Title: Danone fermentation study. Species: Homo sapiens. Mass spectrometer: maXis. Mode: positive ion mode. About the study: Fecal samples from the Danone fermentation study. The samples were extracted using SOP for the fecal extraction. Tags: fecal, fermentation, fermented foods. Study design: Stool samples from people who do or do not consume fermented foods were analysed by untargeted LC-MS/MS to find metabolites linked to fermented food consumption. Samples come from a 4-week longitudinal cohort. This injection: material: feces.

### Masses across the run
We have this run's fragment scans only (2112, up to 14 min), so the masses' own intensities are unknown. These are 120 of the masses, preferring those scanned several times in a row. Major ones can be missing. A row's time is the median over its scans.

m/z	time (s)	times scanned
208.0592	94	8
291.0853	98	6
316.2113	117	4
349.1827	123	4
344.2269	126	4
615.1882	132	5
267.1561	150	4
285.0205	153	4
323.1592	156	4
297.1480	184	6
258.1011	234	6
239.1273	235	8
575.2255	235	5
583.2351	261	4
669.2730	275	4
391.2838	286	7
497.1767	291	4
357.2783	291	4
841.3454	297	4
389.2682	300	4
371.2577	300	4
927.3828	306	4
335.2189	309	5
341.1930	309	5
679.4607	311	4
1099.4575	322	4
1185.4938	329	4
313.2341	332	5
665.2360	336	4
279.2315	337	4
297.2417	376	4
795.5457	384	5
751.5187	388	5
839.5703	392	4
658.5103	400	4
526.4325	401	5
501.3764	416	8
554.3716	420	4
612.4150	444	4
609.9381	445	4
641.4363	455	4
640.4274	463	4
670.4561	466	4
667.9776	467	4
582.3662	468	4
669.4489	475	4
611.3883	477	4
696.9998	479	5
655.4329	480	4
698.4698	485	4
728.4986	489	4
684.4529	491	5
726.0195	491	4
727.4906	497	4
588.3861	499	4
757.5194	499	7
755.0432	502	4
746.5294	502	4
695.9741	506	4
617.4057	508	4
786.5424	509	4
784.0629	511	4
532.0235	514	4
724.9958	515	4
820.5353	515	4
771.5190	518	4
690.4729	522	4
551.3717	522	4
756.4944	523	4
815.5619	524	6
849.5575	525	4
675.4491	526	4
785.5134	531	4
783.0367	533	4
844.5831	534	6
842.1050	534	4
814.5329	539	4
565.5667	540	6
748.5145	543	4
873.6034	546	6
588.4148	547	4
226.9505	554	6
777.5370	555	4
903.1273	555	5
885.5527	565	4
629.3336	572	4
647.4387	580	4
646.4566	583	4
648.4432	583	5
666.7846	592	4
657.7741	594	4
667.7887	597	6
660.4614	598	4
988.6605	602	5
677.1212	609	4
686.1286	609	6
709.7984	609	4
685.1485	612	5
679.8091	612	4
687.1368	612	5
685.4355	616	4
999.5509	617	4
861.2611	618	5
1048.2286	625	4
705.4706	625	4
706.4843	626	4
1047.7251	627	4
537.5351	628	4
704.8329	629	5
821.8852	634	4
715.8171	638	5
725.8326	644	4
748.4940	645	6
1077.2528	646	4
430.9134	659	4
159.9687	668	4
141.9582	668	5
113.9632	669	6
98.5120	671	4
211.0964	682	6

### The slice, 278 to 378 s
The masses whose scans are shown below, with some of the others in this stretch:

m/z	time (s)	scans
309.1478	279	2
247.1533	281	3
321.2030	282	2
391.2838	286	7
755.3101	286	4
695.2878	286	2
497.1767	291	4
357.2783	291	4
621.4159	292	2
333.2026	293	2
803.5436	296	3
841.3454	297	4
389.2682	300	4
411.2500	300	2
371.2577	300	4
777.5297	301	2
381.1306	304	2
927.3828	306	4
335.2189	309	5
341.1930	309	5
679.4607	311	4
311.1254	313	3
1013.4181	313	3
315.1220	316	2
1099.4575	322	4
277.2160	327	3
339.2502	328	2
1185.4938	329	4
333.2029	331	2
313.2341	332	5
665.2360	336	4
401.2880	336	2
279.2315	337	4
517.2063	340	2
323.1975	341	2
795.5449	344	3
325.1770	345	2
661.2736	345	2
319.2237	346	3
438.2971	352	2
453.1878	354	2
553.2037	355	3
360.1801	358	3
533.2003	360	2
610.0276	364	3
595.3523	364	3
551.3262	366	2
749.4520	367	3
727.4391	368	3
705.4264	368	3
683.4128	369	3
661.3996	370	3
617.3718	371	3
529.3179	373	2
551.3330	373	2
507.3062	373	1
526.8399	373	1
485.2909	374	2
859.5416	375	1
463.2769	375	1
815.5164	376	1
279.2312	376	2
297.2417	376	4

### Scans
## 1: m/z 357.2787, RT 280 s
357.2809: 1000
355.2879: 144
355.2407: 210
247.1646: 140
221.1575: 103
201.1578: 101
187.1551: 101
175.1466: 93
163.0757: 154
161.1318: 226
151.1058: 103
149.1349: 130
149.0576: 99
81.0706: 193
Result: Low-mass fragments fit 161.1318 C12H17+.

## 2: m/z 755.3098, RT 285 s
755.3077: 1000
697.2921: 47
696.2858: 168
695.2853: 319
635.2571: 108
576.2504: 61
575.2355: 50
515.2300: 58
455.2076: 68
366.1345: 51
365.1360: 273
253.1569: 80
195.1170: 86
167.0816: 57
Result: The ion is C34H52NaO17+. This scan alone may not settle the call.
Assigned peaks:
  195.1170 = C15H15+
  253.1569 = C18H21O+
  455.2076 = C17H36NaO12+
  576.2504 = C28H41NaO11+•
  695.2853 = C32H48NaO15+ (C2H4O2 lost)
  755.3077 = C34H52NaO17+ precursor

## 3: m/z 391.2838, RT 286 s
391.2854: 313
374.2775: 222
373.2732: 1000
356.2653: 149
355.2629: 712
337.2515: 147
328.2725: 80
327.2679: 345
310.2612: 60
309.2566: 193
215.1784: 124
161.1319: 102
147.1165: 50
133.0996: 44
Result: [M+H]+ of C24H38O4; best candidate, uncertain: 12-Ketolithocholic acid, CC(CCC(=O)O)C1CCC2C3CCC4CC(O)CCC4(C)C3CC(=O)C12C.
Assigned peaks:
  147.1165 = C11H15+
  161.1319 = C12H17+
  215.1784 = C16H23+
  309.2566 = C23H33+
  327.2679 = C23H35O+ (CH2O2 + H2O lost)
  337.2515 = C24H33O+ (3 H2O lost)
  355.2629 = C24H35O2+ (2 H2O lost)
  373.2732 = C24H37O3+ (H2O lost)
  391.2854 = C24H39O4+ precursor
Candidates for C24H38O4 [M+H]+, with the chance of each:
  12-Ketolithocholic acid, CC(CCC(=O)O)C1CCC2C3CCC4CC(O)CCC4(C)C3CC(=O)C12C 59%
  CC(CCC(=O)O)C1CCC2C3CCC4CCCCC4(C)C3C(=O)C(O)C12C 7%
  3beta-Hydroxy-11-oxo-5beta-cholan-24-oic Acid, CC(CCC(=O)O)C1CCC2C3CCC4CC(O)CCC4(C)C3C(=O)CC12C 4%
  3a,7k-chenodeoxy-cholic-acid, CC(CCC(=O)O)C1CCC2C3C(=O)CC4CC(O)CCC4(C)C3CCC12C 4%
  7beta-Hydroxy-12-oxo-5beta-cholan-24-oic Acid, CC(CCC(=O)O)C1CCC2C3C(O)CC4CCCCC4(C)C3CC(=O)C12C 4%
  not listed 22%

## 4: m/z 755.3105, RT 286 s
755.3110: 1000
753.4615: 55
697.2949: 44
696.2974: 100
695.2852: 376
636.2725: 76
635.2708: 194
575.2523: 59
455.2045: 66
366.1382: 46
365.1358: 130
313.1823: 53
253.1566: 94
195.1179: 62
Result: The ion is C34H52NaO17+. This scan alone may not settle the call.
Assigned peaks:
  455.2045 = C24H32NaO7+
  635.2708 = C32H43O13+
  695.2852 = C32H48NaO15+ (C2H4O2 lost)
  755.3110 = C34H52NaO17+ precursor

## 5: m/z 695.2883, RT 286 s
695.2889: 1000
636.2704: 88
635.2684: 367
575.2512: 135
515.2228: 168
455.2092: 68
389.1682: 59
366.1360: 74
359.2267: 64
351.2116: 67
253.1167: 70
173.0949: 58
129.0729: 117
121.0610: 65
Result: The ion is C32H48NaO15+. This scan alone may not settle the call.
Assigned peaks:
  121.0610 = C6H10NaO+
  173.0949 = C12H13O+
  351.2116 = C18H32NaO5+
  515.2228 = C26H36NaO9+
  695.2889 = C32H48NaO15+ precursor

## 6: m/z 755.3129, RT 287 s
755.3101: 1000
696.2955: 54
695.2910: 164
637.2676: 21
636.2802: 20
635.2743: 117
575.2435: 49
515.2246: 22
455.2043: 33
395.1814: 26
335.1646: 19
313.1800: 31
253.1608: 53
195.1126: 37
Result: Best ion formula, uncertain: C34H52NaO17+. This scan alone may not settle the call.
Assigned peaks:
  313.1800 = C20H25O3+
  395.1814 = C22H28NaO5+
  455.2043 = C24H32NaO7+
  515.2246 = C26H36NaO9+
  575.2435 = C28H40NaO11+
  695.2910 = C34H47O15+
  755.3101 = C34H52NaO17+ precursor

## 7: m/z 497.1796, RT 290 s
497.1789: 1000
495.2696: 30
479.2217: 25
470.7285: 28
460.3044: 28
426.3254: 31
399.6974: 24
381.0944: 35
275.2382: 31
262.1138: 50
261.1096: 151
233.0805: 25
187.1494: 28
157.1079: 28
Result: Best ion formula, uncertain: C25H30NaO9+. This scan alone may not settle the call.

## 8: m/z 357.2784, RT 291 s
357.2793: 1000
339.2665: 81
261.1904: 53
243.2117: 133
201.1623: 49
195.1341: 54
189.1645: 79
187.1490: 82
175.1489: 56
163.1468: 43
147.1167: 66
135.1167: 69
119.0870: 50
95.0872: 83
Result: The ion is C24H37O2+.

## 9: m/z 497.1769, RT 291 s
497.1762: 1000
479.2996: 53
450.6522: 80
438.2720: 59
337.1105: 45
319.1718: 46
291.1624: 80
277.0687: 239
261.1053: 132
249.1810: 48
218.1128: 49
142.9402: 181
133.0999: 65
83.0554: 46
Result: Low-mass fragments fit 133.0999 C10H13+.

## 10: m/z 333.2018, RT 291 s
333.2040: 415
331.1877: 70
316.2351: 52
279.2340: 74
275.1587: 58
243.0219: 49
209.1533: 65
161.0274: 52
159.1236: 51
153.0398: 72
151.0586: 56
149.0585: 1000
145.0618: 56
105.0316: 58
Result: Best ion formula, uncertain: C18H30NaO4+. This scan alone may not settle the call.
Assigned peaks:
  105.0316 = C5H6NaO+
  145.0618 = C8H10NaO+
  149.0585 = C9H9O2+
  209.1533 = C13H21O2+
  333.2040 = C18H30NaO4+ precursor

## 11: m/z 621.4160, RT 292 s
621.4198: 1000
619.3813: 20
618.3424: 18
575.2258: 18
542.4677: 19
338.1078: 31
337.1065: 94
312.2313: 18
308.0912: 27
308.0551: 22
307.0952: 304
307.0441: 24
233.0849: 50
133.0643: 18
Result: Best ion formula, uncertain: C30H62NaO11+. This ion alone may not settle the call.

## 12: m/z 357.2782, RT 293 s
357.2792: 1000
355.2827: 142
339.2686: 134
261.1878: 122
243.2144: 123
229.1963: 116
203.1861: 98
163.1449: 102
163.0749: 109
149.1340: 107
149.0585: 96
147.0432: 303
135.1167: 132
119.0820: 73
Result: Best ion formula, uncertain: C24H37O2+.

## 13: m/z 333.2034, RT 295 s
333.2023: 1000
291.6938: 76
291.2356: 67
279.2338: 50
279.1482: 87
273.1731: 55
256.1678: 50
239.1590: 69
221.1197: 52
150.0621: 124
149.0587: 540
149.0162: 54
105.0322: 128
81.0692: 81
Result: Best ion formula, uncertain: C18H30NaO4+.
Assigned peaks:
  81.0692 = C6H9+
  105.0322 = C7H5O+
  149.0587 = C9H9O2+
  333.2023 = C18H30NaO4+ precursor

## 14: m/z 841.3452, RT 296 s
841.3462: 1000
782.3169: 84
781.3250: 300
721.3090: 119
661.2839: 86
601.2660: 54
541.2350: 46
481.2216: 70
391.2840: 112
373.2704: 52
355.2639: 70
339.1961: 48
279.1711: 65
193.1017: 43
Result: Best ion formula, uncertain: C38H58NaO19+. This scan alone may not settle the call.
Assigned peaks:
  279.1711 = C18H24NaO+
  339.1961 = C22H27O3+
  355.2639 = C24H35O2+
  391.2840 = C24H39O4+
  481.2216 = C19H38NaO12+
  541.2350 = C19H41O17+
  841.3462 = C38H58NaO19+ precursor

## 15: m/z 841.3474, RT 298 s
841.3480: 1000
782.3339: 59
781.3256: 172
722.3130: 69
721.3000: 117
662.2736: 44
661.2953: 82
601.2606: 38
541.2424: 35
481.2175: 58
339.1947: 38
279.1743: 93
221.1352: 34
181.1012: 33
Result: Best ion formula, uncertain: C38H58NaO19+. This scan alone may not settle the call.
Assigned peaks:
  181.1012 = C14H13+
  279.1743 = C20H23O+
  339.1947 = C22H27O3+
  481.2175 = C26H34NaO7+
  541.2424 = C21H42NaO14+
  601.2606 = C30H42NaO11+
  841.3480 = C38H58NaO19+ precursor

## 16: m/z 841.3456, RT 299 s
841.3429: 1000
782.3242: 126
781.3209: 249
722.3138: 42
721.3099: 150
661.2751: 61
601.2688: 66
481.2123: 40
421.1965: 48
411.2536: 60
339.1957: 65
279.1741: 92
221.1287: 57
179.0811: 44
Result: Best ion formula, uncertain: C38H58NaO19+. This scan alone may not settle the call.
Assigned peaks:
  279.1741 = C20H23O+
  339.1957 = C22H27O3+
  411.2536 = C26H35O4+
  421.1965 = C24H30NaO5+
  481.2123 = C17H37O15+
  781.3209 = C36H54NaO17+ (C2H4O2 lost)
  841.3429 = C38H58NaO19+ precursor

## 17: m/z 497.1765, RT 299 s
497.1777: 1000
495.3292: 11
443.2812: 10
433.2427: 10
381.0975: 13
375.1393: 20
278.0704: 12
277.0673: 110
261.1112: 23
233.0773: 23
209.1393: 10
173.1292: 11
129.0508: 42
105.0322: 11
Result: Best ion formula, uncertain: C25H30NaO9+. This scan alone may not settle the call.
Assigned peaks:
  105.0322 = C7H5O+
  129.0508 = C4H10NaO3+
  233.0773 = C11H14NaO4+
  261.1112 = C15H17O4+
  277.0673 = C12H14NaO6+
  375.1393 = C18H24NaO7+
  497.1777 = C25H30NaO9+ precursor

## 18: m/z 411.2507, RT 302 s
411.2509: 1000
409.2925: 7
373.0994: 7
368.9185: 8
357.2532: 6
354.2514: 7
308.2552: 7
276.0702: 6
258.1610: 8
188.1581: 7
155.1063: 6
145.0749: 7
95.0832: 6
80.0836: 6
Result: Best ion formula, uncertain: C24H36NaO4+. This scan alone may not settle the call.

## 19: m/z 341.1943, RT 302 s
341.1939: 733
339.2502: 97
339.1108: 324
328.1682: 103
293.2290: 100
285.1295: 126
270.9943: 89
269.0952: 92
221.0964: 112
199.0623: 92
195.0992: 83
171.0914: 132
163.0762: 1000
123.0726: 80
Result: Best ion formula, uncertain: C18H29O6+. This scan alone may not settle the call.

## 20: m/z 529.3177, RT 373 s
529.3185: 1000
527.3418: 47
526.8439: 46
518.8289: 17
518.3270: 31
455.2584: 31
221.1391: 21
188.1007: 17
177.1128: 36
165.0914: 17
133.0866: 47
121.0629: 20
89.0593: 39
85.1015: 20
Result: Low-mass fragments fit 89.0593 C4H9O2+, 85.1015 C6H13+.

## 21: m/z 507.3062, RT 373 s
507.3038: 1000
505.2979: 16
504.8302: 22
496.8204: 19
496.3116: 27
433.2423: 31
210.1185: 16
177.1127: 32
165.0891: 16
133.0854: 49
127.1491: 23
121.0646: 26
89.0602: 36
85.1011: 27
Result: Low-mass fragments fit 121.0646 C8H9O+, 89.0602 C4H9O2+, 85.1011 C6H13+.

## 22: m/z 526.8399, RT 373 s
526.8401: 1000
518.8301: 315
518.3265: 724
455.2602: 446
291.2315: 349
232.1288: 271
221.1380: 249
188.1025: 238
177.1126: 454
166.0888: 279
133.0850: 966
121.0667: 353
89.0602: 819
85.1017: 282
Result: Low-mass fragments fit 89.0602 C4H9O2+, 85.1017 C6H13+.

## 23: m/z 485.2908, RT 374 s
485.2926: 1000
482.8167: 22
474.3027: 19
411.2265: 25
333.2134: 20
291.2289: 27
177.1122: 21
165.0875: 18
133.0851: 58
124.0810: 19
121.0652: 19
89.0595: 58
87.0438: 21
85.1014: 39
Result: Low-mass fragments fit 121.0652 C8H9O+, 89.0595 C4H9O2+, 87.0438 C4H7O2+, 85.1014 C6H13+.

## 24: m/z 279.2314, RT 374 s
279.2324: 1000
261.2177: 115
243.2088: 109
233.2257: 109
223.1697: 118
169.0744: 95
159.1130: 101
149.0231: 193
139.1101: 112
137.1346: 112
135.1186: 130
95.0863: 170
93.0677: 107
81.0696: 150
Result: The ion is C18H31O2+.

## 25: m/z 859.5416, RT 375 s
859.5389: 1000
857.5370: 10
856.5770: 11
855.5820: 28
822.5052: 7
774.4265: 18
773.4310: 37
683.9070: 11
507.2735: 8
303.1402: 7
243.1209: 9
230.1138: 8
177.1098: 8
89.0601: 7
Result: [M+Na]+ of C43H80O15; best candidate, uncertain: CCCCCCCCCc1ccc(OCCOCCOCCOCCOCCOCCOCCOCCOCCOCCOCCOCCOCCOCCO)cc1. This scan alone may not settle the call.
Assigned peaks:
  89.0601 = C4H9O2+
  243.1209 = C12H19O5+
  303.1402 = C12H24NaO7+
  507.2735 = C22H44NaO11+
  773.4310 = C37H66NaO15+ (C6H14 lost)
  859.5389 = C43H80NaO15+ precursor
Candidates for C43H80O15 [M+Na]+, with the chance of each:
  CCCCCCCCCc1ccc(OCCOCCOCCOCCOCCOCCOCCOCCOCCOCCOCCOCCOCCOCCO)cc1 64%
  not listed 36%

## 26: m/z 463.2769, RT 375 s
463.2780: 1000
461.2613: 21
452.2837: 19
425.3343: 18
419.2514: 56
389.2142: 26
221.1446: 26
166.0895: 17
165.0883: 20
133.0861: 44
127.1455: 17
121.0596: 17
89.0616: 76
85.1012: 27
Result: Low-mass fragments fit 133.0861 C6H13O3+, 85.1012 C6H13+.

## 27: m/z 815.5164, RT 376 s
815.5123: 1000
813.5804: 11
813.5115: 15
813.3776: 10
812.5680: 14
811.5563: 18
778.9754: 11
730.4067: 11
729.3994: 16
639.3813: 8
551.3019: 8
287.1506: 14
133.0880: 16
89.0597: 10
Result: Best ion formula, uncertain: C41H76NaO14+. This ion alone may not settle the call.

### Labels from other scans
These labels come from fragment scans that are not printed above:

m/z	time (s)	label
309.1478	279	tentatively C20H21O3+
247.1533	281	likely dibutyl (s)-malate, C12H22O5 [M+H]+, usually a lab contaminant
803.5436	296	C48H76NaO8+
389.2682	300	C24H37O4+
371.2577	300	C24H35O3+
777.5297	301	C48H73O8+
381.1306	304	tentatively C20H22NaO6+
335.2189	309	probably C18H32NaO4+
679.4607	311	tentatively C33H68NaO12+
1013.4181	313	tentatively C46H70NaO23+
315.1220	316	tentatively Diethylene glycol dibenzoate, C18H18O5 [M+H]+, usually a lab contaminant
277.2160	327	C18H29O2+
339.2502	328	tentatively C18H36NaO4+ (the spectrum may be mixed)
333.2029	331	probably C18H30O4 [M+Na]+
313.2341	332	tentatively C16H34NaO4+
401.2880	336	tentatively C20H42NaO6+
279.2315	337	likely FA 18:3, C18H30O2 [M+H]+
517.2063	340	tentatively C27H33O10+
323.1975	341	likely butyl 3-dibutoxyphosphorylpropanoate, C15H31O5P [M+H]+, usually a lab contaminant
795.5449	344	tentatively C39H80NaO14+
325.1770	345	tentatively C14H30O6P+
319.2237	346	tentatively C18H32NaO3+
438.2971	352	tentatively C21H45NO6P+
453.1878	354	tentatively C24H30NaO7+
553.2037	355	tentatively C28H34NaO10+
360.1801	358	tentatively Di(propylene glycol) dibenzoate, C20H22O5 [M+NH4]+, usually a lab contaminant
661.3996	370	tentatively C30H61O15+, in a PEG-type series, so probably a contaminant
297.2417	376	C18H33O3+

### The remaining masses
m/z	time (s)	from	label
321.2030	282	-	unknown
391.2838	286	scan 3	tentatively 12-Ketolithocholic acid, C24H38O4 [M+H]+
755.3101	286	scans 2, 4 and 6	probably C34H52NaO17+
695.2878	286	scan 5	probably C32H48NaO15+
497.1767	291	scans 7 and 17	tentatively C25H30NaO9+
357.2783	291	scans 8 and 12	probably C24H37O2+
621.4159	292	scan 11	tentatively C30H62NaO11+
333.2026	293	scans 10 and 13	tentatively C18H30NaO4+
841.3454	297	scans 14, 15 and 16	tentatively C38H58NaO19+
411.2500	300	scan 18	tentatively C24H36NaO4+
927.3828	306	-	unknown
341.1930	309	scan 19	tentatively C18H29O6+
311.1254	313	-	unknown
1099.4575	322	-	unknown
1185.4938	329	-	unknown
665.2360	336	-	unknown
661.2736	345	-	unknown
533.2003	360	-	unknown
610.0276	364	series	probably an ethoxylated polymer, in a series with steps of C2H4O
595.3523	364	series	probably an ethoxylated polymer, in a series with steps of C2H4O
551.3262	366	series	probably an ethoxylated polymer, in a series with steps of C2H4O
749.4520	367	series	probably an ethoxylated polymer, in a series with steps of C2H4O
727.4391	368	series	probably an ethoxylated polymer, in a series with steps of C2H4O
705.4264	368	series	probably an ethoxylated polymer, in a series with steps of C2H4O
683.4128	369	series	probably an ethoxylated polymer, in a series with steps of C2H4O
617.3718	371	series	probably an ethoxylated polymer, in a series with steps of C2H4O
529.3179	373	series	probably an ethoxylated polymer, in a series with steps of C2H4O
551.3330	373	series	probably an ethoxylated polymer, in a series with steps of C2H4O
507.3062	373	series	probably an ethoxylated polymer, in a series with steps of C2H4O
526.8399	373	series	probably an ethoxylated polymer, in a series with steps of C2H4O
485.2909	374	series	probably an ethoxylated polymer, in a series with steps of C2H4O
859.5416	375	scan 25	tentatively CCCCCCCCCc1ccc(OCCOCCOCCOCCOCCOCCOCCOCCOCCOCCOCCOCCOCCOCCO)cc1, C43H80O15 [M+Na]+, usually a lab contaminant
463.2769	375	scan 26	unknown
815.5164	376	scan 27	tentatively C41H76NaO14+
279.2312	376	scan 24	probably C18H31O2+